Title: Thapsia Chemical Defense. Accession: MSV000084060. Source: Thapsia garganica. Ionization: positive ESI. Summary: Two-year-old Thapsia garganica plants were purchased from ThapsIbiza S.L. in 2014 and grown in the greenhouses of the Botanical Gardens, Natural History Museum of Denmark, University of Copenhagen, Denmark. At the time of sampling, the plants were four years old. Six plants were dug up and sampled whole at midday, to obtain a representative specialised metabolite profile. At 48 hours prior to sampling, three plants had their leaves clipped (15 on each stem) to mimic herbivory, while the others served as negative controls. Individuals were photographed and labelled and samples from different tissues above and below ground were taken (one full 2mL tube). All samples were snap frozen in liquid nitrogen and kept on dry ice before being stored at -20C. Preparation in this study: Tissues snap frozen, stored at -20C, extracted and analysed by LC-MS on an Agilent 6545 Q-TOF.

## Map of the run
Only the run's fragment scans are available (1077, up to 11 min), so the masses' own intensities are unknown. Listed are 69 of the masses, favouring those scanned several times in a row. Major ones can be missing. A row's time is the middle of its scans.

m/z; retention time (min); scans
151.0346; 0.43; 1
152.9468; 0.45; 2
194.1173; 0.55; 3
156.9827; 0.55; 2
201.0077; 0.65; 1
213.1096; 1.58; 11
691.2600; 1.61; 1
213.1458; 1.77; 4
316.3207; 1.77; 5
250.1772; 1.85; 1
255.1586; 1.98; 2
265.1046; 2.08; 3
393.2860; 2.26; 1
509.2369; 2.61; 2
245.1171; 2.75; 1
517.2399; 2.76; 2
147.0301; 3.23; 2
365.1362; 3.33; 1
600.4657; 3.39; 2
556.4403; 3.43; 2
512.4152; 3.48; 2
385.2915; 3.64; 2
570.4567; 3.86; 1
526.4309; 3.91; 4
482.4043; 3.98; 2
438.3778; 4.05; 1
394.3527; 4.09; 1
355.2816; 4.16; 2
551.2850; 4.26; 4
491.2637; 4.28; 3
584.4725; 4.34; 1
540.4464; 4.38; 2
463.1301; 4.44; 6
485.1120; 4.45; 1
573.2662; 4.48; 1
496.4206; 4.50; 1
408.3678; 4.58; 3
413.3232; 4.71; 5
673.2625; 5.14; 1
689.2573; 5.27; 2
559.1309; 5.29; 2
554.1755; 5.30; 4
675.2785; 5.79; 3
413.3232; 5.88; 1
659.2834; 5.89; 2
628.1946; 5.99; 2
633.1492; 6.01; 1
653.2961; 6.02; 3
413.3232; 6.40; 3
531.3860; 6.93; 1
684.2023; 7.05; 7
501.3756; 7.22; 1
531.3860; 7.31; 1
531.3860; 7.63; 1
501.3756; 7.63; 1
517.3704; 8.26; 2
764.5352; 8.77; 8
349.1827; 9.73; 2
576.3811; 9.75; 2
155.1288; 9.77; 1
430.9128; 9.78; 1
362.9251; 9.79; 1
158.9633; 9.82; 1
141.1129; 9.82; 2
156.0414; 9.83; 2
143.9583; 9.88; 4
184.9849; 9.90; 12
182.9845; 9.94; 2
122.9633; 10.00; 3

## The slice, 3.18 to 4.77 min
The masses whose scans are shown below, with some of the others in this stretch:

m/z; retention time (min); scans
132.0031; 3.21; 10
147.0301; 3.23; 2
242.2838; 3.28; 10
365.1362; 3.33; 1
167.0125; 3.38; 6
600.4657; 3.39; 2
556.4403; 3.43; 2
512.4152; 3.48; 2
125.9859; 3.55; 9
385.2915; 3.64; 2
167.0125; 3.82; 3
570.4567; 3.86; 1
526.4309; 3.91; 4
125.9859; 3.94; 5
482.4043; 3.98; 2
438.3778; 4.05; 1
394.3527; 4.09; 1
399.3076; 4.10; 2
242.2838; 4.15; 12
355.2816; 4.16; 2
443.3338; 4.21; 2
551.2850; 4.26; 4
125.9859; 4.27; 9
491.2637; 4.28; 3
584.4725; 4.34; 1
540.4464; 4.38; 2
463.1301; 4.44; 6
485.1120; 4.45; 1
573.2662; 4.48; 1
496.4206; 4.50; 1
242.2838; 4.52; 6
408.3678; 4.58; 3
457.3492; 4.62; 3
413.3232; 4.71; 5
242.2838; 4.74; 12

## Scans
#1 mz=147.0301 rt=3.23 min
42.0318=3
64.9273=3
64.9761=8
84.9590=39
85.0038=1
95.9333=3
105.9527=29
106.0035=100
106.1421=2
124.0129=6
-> Reads as inorganic or metal-containing ion. This scan alone may not settle the call.

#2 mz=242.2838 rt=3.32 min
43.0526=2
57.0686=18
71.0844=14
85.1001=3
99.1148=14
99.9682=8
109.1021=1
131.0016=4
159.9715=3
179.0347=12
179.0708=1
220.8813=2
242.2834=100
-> Ion formula C16H36N+; adduct and structure open.

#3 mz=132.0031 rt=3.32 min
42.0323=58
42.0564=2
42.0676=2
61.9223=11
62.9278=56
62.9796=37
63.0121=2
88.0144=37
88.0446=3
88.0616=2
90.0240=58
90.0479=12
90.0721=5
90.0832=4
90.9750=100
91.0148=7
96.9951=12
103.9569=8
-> Reads as inorganic or metal-containing ion. This scan alone may not settle the call.

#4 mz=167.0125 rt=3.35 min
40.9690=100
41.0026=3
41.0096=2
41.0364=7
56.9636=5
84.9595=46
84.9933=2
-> Reads as inorganic or metal-containing ion.

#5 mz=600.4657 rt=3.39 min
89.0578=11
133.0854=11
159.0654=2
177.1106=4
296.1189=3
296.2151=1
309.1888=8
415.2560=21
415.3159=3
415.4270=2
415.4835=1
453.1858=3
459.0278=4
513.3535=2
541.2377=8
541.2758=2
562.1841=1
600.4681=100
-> Best ion formula, uncertain: C30H66NO10+. This scan alone may not settle the call.

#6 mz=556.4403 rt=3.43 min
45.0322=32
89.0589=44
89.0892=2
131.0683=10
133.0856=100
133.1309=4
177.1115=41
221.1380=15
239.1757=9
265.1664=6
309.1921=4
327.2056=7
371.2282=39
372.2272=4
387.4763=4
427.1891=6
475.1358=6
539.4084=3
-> [M+NH4]+ of C28H58O9; probably Octaethylene glycol monododecyl ether, CCCCCCCCCCCCOCCOCCOCCOCCOCCOCCOCCOCCO or a near isomer. Likely class: Organooxygen compounds.
Assigned peaks:
  45.0322: C2H5O+
  89.0589: C4H9O2+
  133.0856: C6H13O3+
  177.1115: C8H17O4+
  221.1380: C10H21O5+
  371.2282: C16H35O9+

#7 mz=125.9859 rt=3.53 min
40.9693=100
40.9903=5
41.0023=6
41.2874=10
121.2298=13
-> Reads as inorganic or metal-containing ion. This scan alone may not settle the call.

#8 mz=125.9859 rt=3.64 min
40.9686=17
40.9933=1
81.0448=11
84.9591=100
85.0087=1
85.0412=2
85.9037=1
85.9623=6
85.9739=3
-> Reads as inorganic or metal-containing ion.

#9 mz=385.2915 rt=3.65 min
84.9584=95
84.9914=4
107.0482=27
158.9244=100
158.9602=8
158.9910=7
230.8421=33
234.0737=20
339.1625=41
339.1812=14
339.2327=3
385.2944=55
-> Ion formula C20H42NaO5+; adduct and structure open. Another ion of the same compound would help confirm this. Much of the strong signal is not assigned to this ion.

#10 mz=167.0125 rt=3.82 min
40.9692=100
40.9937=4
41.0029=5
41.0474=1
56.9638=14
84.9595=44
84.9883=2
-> Reads as inorganic or metal-containing ion.

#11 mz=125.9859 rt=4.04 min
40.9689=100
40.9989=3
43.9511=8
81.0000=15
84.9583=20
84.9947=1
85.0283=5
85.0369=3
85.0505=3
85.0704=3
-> Reads as inorganic or metal-containing ion.

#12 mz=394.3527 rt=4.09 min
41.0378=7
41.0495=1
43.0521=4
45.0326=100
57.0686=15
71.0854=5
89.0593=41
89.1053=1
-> Best ion formula, uncertain: C21H48NO5+. Another ion of the same compound would help confirm this.
Assigned peaks:
  41.0378: C3H5+
  45.0326: C2H5O+
  57.0686: C4H9+
  71.0854: C5H11+

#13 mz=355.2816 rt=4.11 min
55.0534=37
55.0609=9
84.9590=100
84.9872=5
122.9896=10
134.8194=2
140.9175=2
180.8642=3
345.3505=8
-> Best ion formula, uncertain: C21H39O4+. This scan alone may not settle the call. Much of the strong signal is not assigned to this ion.

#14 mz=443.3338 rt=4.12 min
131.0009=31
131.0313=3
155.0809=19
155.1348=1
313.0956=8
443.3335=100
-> Ion formula C23H48NaO6+; adduct and structure open. Another ion of the same compound would help confirm this.

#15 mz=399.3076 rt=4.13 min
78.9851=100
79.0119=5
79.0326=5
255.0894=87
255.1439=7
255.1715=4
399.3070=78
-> Best ion formula, uncertain: C21H44NaO5+. Another ion of the same compound would help confirm this. Much of the strong signal is not assigned to this ion.

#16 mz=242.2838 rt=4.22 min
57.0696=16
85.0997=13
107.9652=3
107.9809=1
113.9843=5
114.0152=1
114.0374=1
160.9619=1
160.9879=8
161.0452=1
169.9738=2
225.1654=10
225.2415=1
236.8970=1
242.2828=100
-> Ion formula C16H36N+; adduct and structure open.

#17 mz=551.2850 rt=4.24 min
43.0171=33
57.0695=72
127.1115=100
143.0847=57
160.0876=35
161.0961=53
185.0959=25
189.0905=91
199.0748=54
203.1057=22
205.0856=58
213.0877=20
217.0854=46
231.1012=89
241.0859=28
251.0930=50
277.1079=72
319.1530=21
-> Ion C29H43O10+, likely [M+H]+ of C29H42O10; structure open.
Assigned peaks:
  43.0171: C2H3O+
  57.0695: C4H9+
  127.1115: C8H15O+
  143.0847: C11H11+
  160.0876: C11H12O+•
  161.0961: C11H13O+
  185.0959: C13H13O+
  189.0905: C12H13O2+
  199.0748: C13H11O2+
  203.1057: C13H15O2+
  205.0856: C12H13O3+
  217.0854: C13H13O3+
  231.1012: C14H15O3+
  241.0859: C15H13O3+
  277.1079: C15H17O5+
  319.1530: C18H23O5+
Ranked candidates for C29H44O11 [M+H-H2O]+:
  CCCCCCCC(=O)OC1C(O)C(C)=C2C1C(C)(OC(C)=O)CC(OC(=O)CCC)C1(O)C2OC(=O)C1(C)O, p=0.11
  none of these, p=0.89

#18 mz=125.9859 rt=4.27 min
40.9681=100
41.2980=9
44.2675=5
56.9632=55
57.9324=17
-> Reads as inorganic or metal-containing ion. This scan alone may not settle the call.

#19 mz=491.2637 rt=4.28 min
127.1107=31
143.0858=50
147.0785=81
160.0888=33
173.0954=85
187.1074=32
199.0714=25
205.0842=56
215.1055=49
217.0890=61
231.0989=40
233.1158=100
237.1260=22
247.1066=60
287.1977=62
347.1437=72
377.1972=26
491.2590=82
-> Best ion formula, uncertain: C27H39O8+. This scan alone may not settle the call.
Assigned peaks:
  127.1107: C8H15O+
  143.0858: C11H11+
  160.0888: C11H12O+•
  173.0954: C12H13O+
  205.0842: C12H13O3+
  215.1055: C14H15O2+
  233.1158: C14H17O3+
  237.1260: C17H17O+
  287.1977: C19H27O2+
  377.1972: C21H29O6+
  491.2590: C27H39O8+ precursor

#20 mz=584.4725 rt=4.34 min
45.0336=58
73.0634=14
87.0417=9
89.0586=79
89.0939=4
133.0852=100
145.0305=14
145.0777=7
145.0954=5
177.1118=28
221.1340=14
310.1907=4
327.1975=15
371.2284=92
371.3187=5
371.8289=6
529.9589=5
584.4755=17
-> [M+NH4]+ of C30H62O9; a weak lead is CCCCCCCCCCCCCCOCCOCCOCCOCCOCCOCCOCCOCCO or something close to it. Likely class: Organooxygen compounds.
Assigned peaks:
  45.0336: C2H5O+
  73.0634: C4H9O+
  89.0586: C4H9O2+
  133.0852: C6H13O3+
  177.1118: C8H17O4+
  371.2284: C16H35O9+
  584.4755: C30H66NO9+ precursor

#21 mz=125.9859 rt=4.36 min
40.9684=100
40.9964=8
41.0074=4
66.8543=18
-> Reads as inorganic or metal-containing ion. This scan alone may not settle the call.

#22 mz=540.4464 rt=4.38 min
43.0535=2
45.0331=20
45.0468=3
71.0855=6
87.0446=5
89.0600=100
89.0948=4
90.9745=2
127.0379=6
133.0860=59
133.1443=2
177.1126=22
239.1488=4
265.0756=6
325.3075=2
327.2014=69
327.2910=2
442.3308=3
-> [M+NH4]+ of C28H58O8; a weak lead is CCCCCCCCCCCCCCOCCOCCOCCOCCOCCOCCOCCO or something close to it. Likely class: Organooxygen compounds.
Assigned peaks:
  45.0331: C2H5O+
  71.0855: C5H11+
  87.0446: C4H7O2+
  89.0948: C5H13O+
  127.0379: C6H7O3+
  327.2014: C14H31O8+

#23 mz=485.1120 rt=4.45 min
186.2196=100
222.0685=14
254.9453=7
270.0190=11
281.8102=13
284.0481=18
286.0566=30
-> Best ion formula, uncertain: C23H21F3N2NaO3S+. Another ion of the same compound would help confirm this. Much of the strong signal is not assigned to this ion.

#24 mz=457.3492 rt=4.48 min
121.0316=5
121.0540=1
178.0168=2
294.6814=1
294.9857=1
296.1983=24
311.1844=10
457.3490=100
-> Ion formula C24H50NaO6+; adduct and structure open. Another ion of the same compound would help confirm this.

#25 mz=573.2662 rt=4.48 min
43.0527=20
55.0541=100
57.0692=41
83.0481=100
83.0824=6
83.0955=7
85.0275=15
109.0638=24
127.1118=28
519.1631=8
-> [M+Na]+ of C29H42O10, probably Neohelmanthicin B, CC=C(C)C(=O)OC(c1cc(OC)c2c(c1)OCO2)C(C)OC(=O)C(C)(O)C(C)OC(=O)CCCCCCC.
Assigned peaks:
  55.0541: C4H7+
  57.0692: C4H9+
  83.0481: C5H7O+ from *C(=O)C(C)=CC
  85.0275: C4H5O2+
  109.0638: C7H9O+
  127.1118: C8H15O+ from *C(=O)CCCCCCC
Ranked candidates for C29H42O10 [M+Na]+:
  Neohelmanthicin B, CC=C(C)C(=O)OC(c1cc(OC)c2c(c1)OCO2)C(C)OC(=O)C(C)(O)C(C)OC(=O)CCCCCCC, p=0.74
  none of these, p=0.26

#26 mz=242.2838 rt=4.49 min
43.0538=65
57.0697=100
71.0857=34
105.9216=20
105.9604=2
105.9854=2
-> Ion formula C16H36N+; adduct and structure open. Likely class: Organonitrogen compounds.
Assigned peaks:
  43.0538: C3H7+
  57.0697: C4H9+
  71.0857: C5H11+

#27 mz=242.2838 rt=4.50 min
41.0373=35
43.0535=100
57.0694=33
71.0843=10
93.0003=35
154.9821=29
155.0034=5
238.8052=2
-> Ion formula C16H36N+; adduct and structure open. Likely class: Organonitrogen compounds.
Assigned peaks:
  41.0373: C3H5+
  43.0535: C3H7+
  57.0694: C4H9+
  71.0843: C5H11+

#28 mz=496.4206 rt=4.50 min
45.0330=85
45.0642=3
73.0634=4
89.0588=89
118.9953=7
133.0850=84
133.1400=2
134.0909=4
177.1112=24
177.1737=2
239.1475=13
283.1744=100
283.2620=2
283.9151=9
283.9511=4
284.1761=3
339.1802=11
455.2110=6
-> Best ion formula, uncertain: C26H58NO7+.
Assigned peaks:
  45.0330: C2H5O+
  239.1475: C10H23O6+
  283.1744: C12H27O7+
Ranked candidates for C26H54O7 [M+NH4]+:
  3,6,9,12,15,18-Hexaoxadotriacontan-1-ol, CCCCCCCCCCCCCCOCCOCCOCCOCCOCCOCCO, p=0.17
  CCCCCCCCCCCCC(C)OCCOCCOCCOCCOCCOCCO (in silico), p=0.07
  none of these, p=0.76

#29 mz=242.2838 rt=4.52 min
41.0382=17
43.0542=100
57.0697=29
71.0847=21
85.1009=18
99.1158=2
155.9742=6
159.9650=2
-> Ion formula C16H36N+; adduct and structure open. Likely class: Organonitrogen compounds.
Assigned peaks:
  41.0382: C3H5+
  43.0542: C3H7+
  57.0697: C4H9+
  71.0847: C5H11+
  85.1009: C6H13+

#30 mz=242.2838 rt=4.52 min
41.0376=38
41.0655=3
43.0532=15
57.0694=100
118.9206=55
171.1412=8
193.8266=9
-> Ion formula C16H36N+; adduct and structure open. Likely class: Organonitrogen compounds.
Assigned peaks:
  41.0376: C3H5+
  43.0532: C3H7+
  57.0694: C4H9+

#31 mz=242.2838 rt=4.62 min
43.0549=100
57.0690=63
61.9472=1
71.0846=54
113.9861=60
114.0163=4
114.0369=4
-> Ion formula C16H36N+; adduct and structure open. Likely class: Organonitrogen compounds.
Assigned peaks:
  43.0549: C3H7+
  57.0690: C4H9+
  71.0846: C5H11+

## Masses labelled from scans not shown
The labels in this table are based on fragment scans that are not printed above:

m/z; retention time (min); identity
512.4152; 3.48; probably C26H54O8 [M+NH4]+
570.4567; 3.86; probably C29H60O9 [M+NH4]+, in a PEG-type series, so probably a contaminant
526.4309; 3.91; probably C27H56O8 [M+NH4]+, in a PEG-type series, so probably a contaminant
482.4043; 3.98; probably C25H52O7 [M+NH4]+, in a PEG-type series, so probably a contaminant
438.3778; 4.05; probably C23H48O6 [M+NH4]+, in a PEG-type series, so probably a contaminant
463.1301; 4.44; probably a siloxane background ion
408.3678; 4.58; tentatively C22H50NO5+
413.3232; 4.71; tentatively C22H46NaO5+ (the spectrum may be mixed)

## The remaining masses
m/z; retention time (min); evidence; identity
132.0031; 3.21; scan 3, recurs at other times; probably an inorganic or metal-containing ion (perhaps background, or a peak's tail)
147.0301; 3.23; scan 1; probably an inorganic or metal-containing ion
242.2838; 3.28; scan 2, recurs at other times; probably C16H36N+ (perhaps background, or a peak's tail)
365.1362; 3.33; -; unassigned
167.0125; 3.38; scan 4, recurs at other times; probably an inorganic or metal-containing ion (perhaps background, or a peak's tail)
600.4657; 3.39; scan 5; tentatively C30H66NO10+
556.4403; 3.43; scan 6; likely Octaethylene glycol monododecyl ether or an isomer, C28H58O9 [M+NH4]+, usually a lab contaminant
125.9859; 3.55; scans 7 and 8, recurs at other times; probably an inorganic or metal-containing ion (perhaps background, or a peak's tail)
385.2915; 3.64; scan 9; probably C20H42NaO5+ (the spectrum may be mixed)
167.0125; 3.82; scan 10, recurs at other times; probably an inorganic or metal-containing ion (perhaps background, or a peak's tail)
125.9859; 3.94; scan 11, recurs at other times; probably an inorganic or metal-containing ion (perhaps background, or a peak's tail)
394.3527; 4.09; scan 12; tentatively C21H48NO5+, in a PEG-type series, so probably a contaminant
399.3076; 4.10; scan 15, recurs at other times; tentatively C21H44NaO5+ (the spectrum may be mixed) (perhaps background, or a peak's tail)
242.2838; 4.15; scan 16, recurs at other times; probably C16H36N+ (perhaps background, or a peak's tail)
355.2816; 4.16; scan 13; tentatively C21H39O4+ (the spectrum may be mixed)
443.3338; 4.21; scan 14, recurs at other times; probably C23H48NaO6+ (perhaps background, or a peak's tail)
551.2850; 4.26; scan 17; probably C29H42O10 [M+H]+
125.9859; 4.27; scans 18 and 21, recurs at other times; probably an inorganic or metal-containing ion (perhaps background, or a peak's tail)
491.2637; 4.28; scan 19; tentatively C27H39O8+
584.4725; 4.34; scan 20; tentatively CCCCCCCCCCCCCCOCCOCCOCCOCCOCCOCCOCCOCCO or an isomer, C30H62O9 [M+NH4]+, usually a lab contaminant
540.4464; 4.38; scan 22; tentatively CCCCCCCCCCCCCCOCCOCCOCCOCCOCCOCCOCCO or an isomer, C28H58O8 [M+NH4]+, usually a lab contaminant
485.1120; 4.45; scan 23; tentatively C23H21F3N2NaO3S+ (the spectrum may be mixed)
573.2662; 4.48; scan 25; likely Neohelmanthicin B, C29H42O10 [M+Na]+
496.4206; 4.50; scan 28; tentatively C26H58NO7+
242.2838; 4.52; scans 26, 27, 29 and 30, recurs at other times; C16H36N+ (perhaps background, or a peak's tail)
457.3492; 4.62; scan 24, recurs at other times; probably C24H50NaO6+ (perhaps background, or a peak's tail)
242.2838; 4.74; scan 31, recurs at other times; C16H36N+ (perhaps background, or a peak's tail)